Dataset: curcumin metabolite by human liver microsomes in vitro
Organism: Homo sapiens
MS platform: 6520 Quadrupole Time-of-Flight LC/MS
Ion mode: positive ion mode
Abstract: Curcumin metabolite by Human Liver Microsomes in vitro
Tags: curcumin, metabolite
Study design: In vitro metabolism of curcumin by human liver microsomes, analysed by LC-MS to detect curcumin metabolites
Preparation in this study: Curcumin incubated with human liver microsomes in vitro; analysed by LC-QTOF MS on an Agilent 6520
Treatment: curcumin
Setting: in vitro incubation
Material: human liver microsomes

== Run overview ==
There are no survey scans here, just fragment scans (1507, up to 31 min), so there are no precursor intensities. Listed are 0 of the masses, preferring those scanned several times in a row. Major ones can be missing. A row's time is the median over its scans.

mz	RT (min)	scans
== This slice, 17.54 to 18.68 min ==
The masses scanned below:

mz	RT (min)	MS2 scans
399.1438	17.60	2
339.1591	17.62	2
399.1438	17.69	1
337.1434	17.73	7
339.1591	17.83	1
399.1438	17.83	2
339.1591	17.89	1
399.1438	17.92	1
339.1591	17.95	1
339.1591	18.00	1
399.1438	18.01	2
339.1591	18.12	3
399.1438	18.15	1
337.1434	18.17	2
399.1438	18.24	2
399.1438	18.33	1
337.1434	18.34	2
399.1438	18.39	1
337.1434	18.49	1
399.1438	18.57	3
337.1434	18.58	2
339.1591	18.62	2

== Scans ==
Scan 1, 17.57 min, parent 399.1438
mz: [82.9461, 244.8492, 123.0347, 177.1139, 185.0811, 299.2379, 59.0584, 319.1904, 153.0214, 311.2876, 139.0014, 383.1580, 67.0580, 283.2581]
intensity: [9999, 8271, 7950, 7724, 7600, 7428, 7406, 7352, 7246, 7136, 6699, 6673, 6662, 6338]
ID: Tentative composition C22H23O7+. Much of the strong signal is not assigned to this ion.

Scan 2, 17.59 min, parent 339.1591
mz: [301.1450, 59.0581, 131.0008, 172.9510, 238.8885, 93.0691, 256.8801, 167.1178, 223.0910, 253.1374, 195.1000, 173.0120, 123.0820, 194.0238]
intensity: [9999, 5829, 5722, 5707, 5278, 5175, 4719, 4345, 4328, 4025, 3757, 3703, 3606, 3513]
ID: Low-mass fragments fit 167.1178 C9H15N2O+, 93.0691 C7H9+. No confident formula. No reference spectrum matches.

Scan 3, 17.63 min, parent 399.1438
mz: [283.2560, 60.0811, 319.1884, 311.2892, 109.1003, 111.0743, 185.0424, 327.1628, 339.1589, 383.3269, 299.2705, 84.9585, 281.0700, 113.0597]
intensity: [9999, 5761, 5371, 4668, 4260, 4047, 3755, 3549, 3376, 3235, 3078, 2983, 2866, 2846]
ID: Low-mass fragments fit 113.0597 C6H9O2+, 109.1003 C8H13+, 60.0811 C3H10N+. No confident formula. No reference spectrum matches.

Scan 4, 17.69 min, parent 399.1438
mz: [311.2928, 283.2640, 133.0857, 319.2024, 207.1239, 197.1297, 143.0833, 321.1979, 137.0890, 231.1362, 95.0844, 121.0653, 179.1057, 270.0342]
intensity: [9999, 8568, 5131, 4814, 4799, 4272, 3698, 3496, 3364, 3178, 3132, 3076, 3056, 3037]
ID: Low-mass fragments fit 121.0653 C8H9O+, 95.0844 C7H11+. No confident formula. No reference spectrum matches.

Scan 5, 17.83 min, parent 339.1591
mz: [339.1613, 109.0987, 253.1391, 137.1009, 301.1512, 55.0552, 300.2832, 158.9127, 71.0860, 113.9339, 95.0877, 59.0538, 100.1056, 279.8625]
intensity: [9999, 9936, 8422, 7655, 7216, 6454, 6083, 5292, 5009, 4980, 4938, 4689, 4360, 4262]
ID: Low-mass fragments fit 71.0860 C5H11+. No confident formula. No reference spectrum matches.

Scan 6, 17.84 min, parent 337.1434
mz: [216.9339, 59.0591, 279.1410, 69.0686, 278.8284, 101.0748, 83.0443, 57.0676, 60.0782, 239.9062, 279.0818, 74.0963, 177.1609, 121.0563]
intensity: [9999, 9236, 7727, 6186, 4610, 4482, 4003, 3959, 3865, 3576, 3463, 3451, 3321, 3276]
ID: Low-mass fragments fit 74.0963 C4H12N+. No confident formula. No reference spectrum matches.

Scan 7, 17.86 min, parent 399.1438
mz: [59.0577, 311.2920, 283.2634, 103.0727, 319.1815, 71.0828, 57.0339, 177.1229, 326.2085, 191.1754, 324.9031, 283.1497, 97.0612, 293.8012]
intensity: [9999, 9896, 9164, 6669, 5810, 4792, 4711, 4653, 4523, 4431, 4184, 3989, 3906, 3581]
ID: Low-mass fragments fit 57.0339 C3H5O+. No confident formula. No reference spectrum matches.

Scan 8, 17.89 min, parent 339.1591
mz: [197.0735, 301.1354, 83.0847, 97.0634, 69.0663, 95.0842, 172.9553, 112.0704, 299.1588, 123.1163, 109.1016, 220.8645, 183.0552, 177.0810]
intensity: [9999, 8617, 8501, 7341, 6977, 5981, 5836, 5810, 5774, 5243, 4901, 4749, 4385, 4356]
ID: Tentative composition C21H23O4+. This scan alone may not settle the call. Much of the strong signal is not assigned to this ion.

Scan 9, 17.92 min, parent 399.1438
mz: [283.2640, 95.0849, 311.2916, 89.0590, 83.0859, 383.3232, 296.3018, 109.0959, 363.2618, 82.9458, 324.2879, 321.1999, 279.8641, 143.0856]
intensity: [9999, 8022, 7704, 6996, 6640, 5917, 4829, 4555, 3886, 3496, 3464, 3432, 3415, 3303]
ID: Low-mass fragments fit 143.0856 C11H11+, 95.0849 C7H11+, 89.0590 C4H9O2+, 83.0859 C6H11+. Often a marker: 89.0590 (polyethylene glycol unit); isomers are possible. No confident formula. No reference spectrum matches.

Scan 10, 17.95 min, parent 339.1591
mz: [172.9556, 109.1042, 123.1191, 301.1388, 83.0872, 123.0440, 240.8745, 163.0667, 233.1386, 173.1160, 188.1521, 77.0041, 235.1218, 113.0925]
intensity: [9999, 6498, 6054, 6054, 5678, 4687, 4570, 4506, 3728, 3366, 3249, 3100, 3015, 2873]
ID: Tentative composition C21H23O4+. This scan alone may not settle the call. Much of the strong signal is not assigned to this ion.

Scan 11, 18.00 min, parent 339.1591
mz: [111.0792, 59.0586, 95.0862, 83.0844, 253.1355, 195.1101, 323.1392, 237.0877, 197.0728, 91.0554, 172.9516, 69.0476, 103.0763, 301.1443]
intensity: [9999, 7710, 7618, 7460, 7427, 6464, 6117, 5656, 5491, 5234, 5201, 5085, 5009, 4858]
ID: Tentative composition C21H23O4+. This scan alone may not settle the call. Much of the strong signal is not assigned to this ion.

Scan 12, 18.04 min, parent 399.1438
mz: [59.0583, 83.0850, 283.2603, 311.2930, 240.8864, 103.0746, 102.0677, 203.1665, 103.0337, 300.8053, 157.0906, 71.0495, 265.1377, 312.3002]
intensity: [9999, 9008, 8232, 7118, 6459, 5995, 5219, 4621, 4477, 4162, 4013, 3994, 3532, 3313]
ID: Tentative composition C22H23O7+. Much of the strong signal is not assigned to this ion.

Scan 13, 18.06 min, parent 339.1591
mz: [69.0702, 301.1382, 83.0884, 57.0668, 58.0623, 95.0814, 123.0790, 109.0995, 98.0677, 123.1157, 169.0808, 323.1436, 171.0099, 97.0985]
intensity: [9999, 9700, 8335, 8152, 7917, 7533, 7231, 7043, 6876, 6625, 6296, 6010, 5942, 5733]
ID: Tentative composition C21H23O4+. Much of the strong signal is not assigned to this ion.

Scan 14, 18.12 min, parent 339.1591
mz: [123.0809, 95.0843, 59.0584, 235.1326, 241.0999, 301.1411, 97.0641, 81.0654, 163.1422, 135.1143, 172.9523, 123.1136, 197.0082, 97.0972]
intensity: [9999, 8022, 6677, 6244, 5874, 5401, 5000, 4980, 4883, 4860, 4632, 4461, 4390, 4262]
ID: Tentative composition C21H23O4+. Much of the strong signal is not assigned to this ion.

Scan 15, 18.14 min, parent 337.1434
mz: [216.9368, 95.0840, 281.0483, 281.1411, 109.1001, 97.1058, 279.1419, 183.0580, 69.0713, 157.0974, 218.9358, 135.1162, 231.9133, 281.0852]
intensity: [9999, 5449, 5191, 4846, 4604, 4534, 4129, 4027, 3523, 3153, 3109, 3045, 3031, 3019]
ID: Tentative composition C21H21O4+. Much of the strong signal is not assigned to this ion.

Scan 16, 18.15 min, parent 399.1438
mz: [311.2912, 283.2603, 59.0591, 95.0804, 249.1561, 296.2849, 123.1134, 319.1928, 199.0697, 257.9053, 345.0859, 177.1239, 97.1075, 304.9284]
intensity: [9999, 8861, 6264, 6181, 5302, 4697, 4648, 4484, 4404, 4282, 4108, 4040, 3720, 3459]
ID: No confident formula. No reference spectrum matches.

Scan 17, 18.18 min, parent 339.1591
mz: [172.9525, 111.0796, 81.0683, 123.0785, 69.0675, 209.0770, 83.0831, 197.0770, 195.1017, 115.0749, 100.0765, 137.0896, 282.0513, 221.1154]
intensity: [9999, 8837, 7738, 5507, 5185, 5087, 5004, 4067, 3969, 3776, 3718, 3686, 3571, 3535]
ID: Tentative composition C21H23O4+. This scan alone may not settle the call. Much of the strong signal is not assigned to this ion.

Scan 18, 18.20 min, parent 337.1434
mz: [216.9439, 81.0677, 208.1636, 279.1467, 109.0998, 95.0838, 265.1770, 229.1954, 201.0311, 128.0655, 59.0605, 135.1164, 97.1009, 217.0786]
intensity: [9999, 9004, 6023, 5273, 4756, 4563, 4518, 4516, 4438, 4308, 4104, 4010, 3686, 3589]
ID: Low-mass fragments fit 135.1164 C10H15+, 97.1009 C7H13+, 59.0605 C2H7N2+. No confident formula. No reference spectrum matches.

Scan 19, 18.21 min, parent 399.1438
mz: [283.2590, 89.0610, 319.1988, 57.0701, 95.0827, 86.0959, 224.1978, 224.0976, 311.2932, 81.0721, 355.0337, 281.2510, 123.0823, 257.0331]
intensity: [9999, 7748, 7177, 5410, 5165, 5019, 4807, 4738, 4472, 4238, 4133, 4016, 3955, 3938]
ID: Low-mass fragments fit 86.0959 C5H12N+, 57.0701 C4H9+. Often a marker: 86.0959 (leucine or isoleucine immonium); isomers are possible. No confident formula. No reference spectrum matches.

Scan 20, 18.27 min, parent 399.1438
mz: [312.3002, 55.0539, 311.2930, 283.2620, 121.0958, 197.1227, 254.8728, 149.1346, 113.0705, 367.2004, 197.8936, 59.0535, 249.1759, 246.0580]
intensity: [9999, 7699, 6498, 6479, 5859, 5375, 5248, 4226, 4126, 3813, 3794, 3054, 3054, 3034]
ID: Low-mass fragments fit 121.0958 C4H13N2O2+, 113.0705 C5H9N2O+, 55.0539 C4H7+. No confident formula. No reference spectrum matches.

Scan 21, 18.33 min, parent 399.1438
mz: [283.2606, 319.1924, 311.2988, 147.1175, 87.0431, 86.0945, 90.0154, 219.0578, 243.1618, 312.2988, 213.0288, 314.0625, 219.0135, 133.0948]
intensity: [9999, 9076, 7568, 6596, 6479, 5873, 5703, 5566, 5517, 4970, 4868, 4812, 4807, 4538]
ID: Low-mass fragments fit 87.0431 C4H7O2+. No confident formula. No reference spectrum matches.

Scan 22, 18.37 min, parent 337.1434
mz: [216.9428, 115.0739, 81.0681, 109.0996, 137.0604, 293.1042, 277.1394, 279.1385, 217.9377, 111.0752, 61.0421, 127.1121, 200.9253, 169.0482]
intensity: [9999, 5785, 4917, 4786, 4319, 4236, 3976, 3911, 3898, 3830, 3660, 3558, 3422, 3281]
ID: Low-mass fragments fit 127.1121 C8H15O+. No confident formula. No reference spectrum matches.

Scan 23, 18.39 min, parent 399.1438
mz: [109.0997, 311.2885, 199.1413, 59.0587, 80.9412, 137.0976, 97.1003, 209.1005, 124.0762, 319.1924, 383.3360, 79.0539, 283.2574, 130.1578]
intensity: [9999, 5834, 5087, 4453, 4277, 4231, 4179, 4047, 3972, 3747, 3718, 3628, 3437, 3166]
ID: Tentative composition C22H23O7+. Much of the strong signal is not assigned to this ion.

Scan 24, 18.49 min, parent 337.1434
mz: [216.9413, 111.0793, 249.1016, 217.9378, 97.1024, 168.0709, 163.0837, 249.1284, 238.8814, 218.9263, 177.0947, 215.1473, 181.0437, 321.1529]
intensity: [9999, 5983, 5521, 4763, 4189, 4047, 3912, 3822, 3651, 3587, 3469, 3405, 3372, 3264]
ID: No confident formula. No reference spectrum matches.

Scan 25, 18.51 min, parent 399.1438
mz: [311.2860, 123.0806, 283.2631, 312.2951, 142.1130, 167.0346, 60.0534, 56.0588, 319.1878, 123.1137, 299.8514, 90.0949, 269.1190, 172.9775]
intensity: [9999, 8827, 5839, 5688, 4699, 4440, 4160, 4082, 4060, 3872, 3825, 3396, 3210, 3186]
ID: Mass differences fit SO3 to 319.1878. No confident formula. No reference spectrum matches.

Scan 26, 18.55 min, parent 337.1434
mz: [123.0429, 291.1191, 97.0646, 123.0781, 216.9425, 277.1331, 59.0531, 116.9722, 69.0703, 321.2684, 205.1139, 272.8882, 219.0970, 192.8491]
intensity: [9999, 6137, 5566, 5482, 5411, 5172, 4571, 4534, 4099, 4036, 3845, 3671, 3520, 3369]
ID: Tentative composition C21H21O4+. Much of the strong signal is not assigned to this ion.

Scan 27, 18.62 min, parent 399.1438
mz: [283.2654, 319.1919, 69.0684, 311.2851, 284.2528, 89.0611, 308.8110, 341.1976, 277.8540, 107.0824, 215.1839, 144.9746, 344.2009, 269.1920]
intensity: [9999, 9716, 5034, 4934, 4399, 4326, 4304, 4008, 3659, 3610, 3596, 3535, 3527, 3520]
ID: No confident formula. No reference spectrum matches.

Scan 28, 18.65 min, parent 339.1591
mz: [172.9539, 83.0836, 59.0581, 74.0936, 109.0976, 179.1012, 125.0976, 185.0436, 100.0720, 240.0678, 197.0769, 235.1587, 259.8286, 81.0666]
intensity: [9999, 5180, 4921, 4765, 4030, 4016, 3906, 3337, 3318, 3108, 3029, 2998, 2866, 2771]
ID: No confident formula. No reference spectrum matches.

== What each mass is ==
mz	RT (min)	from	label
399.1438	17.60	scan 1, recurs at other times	tentatively C22H23O7+ (the spectrum may be mixed) (perhaps background, or a peak's tail)
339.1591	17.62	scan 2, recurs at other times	no label (perhaps background, or a peak's tail)
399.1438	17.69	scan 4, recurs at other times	no label (perhaps background, or a peak's tail)
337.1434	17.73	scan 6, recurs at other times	no label (perhaps background, or a peak's tail)
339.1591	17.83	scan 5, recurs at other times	no label (perhaps background, or a peak's tail)
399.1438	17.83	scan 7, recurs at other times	no label (perhaps background, or a peak's tail)
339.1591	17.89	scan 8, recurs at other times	tentatively C21H23O4+ (the spectrum may be mixed) (perhaps background, or a peak's tail)
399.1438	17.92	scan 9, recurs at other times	no label (perhaps background, or a peak's tail)
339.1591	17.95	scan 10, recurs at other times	tentatively C21H23O4+ (the spectrum may be mixed) (perhaps background, or a peak's tail)
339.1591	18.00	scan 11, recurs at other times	tentatively C21H23O4+ (the spectrum may be mixed) (perhaps background, or a peak's tail)
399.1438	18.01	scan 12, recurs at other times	tentatively C22H23O7+ (the spectrum may be mixed) (perhaps background, or a peak's tail)
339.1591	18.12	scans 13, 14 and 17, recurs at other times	tentatively C21H23O4+ (the spectrum may be mixed) (perhaps background, or a peak's tail)
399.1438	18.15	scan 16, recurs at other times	no label (perhaps background, or a peak's tail)
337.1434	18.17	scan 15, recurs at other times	tentatively C21H21O4+ (the spectrum may be mixed) (perhaps background, or a peak's tail)
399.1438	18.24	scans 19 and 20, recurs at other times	no label (perhaps background, or a peak's tail)
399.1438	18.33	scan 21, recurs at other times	no label (perhaps background, or a peak's tail)
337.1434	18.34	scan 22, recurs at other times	no label (perhaps background, or a peak's tail)
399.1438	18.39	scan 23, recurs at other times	tentatively C22H23O7+ (the spectrum may be mixed) (perhaps background, or a peak's tail)
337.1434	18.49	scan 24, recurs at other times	no label (perhaps background, or a peak's tail)
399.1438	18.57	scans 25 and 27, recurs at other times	no label (perhaps background, or a peak's tail)
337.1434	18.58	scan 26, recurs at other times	tentatively C21H21O4+ (the spectrum may be mixed) (perhaps background, or a peak's tail)
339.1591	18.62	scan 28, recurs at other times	no label (perhaps background, or a peak's tail)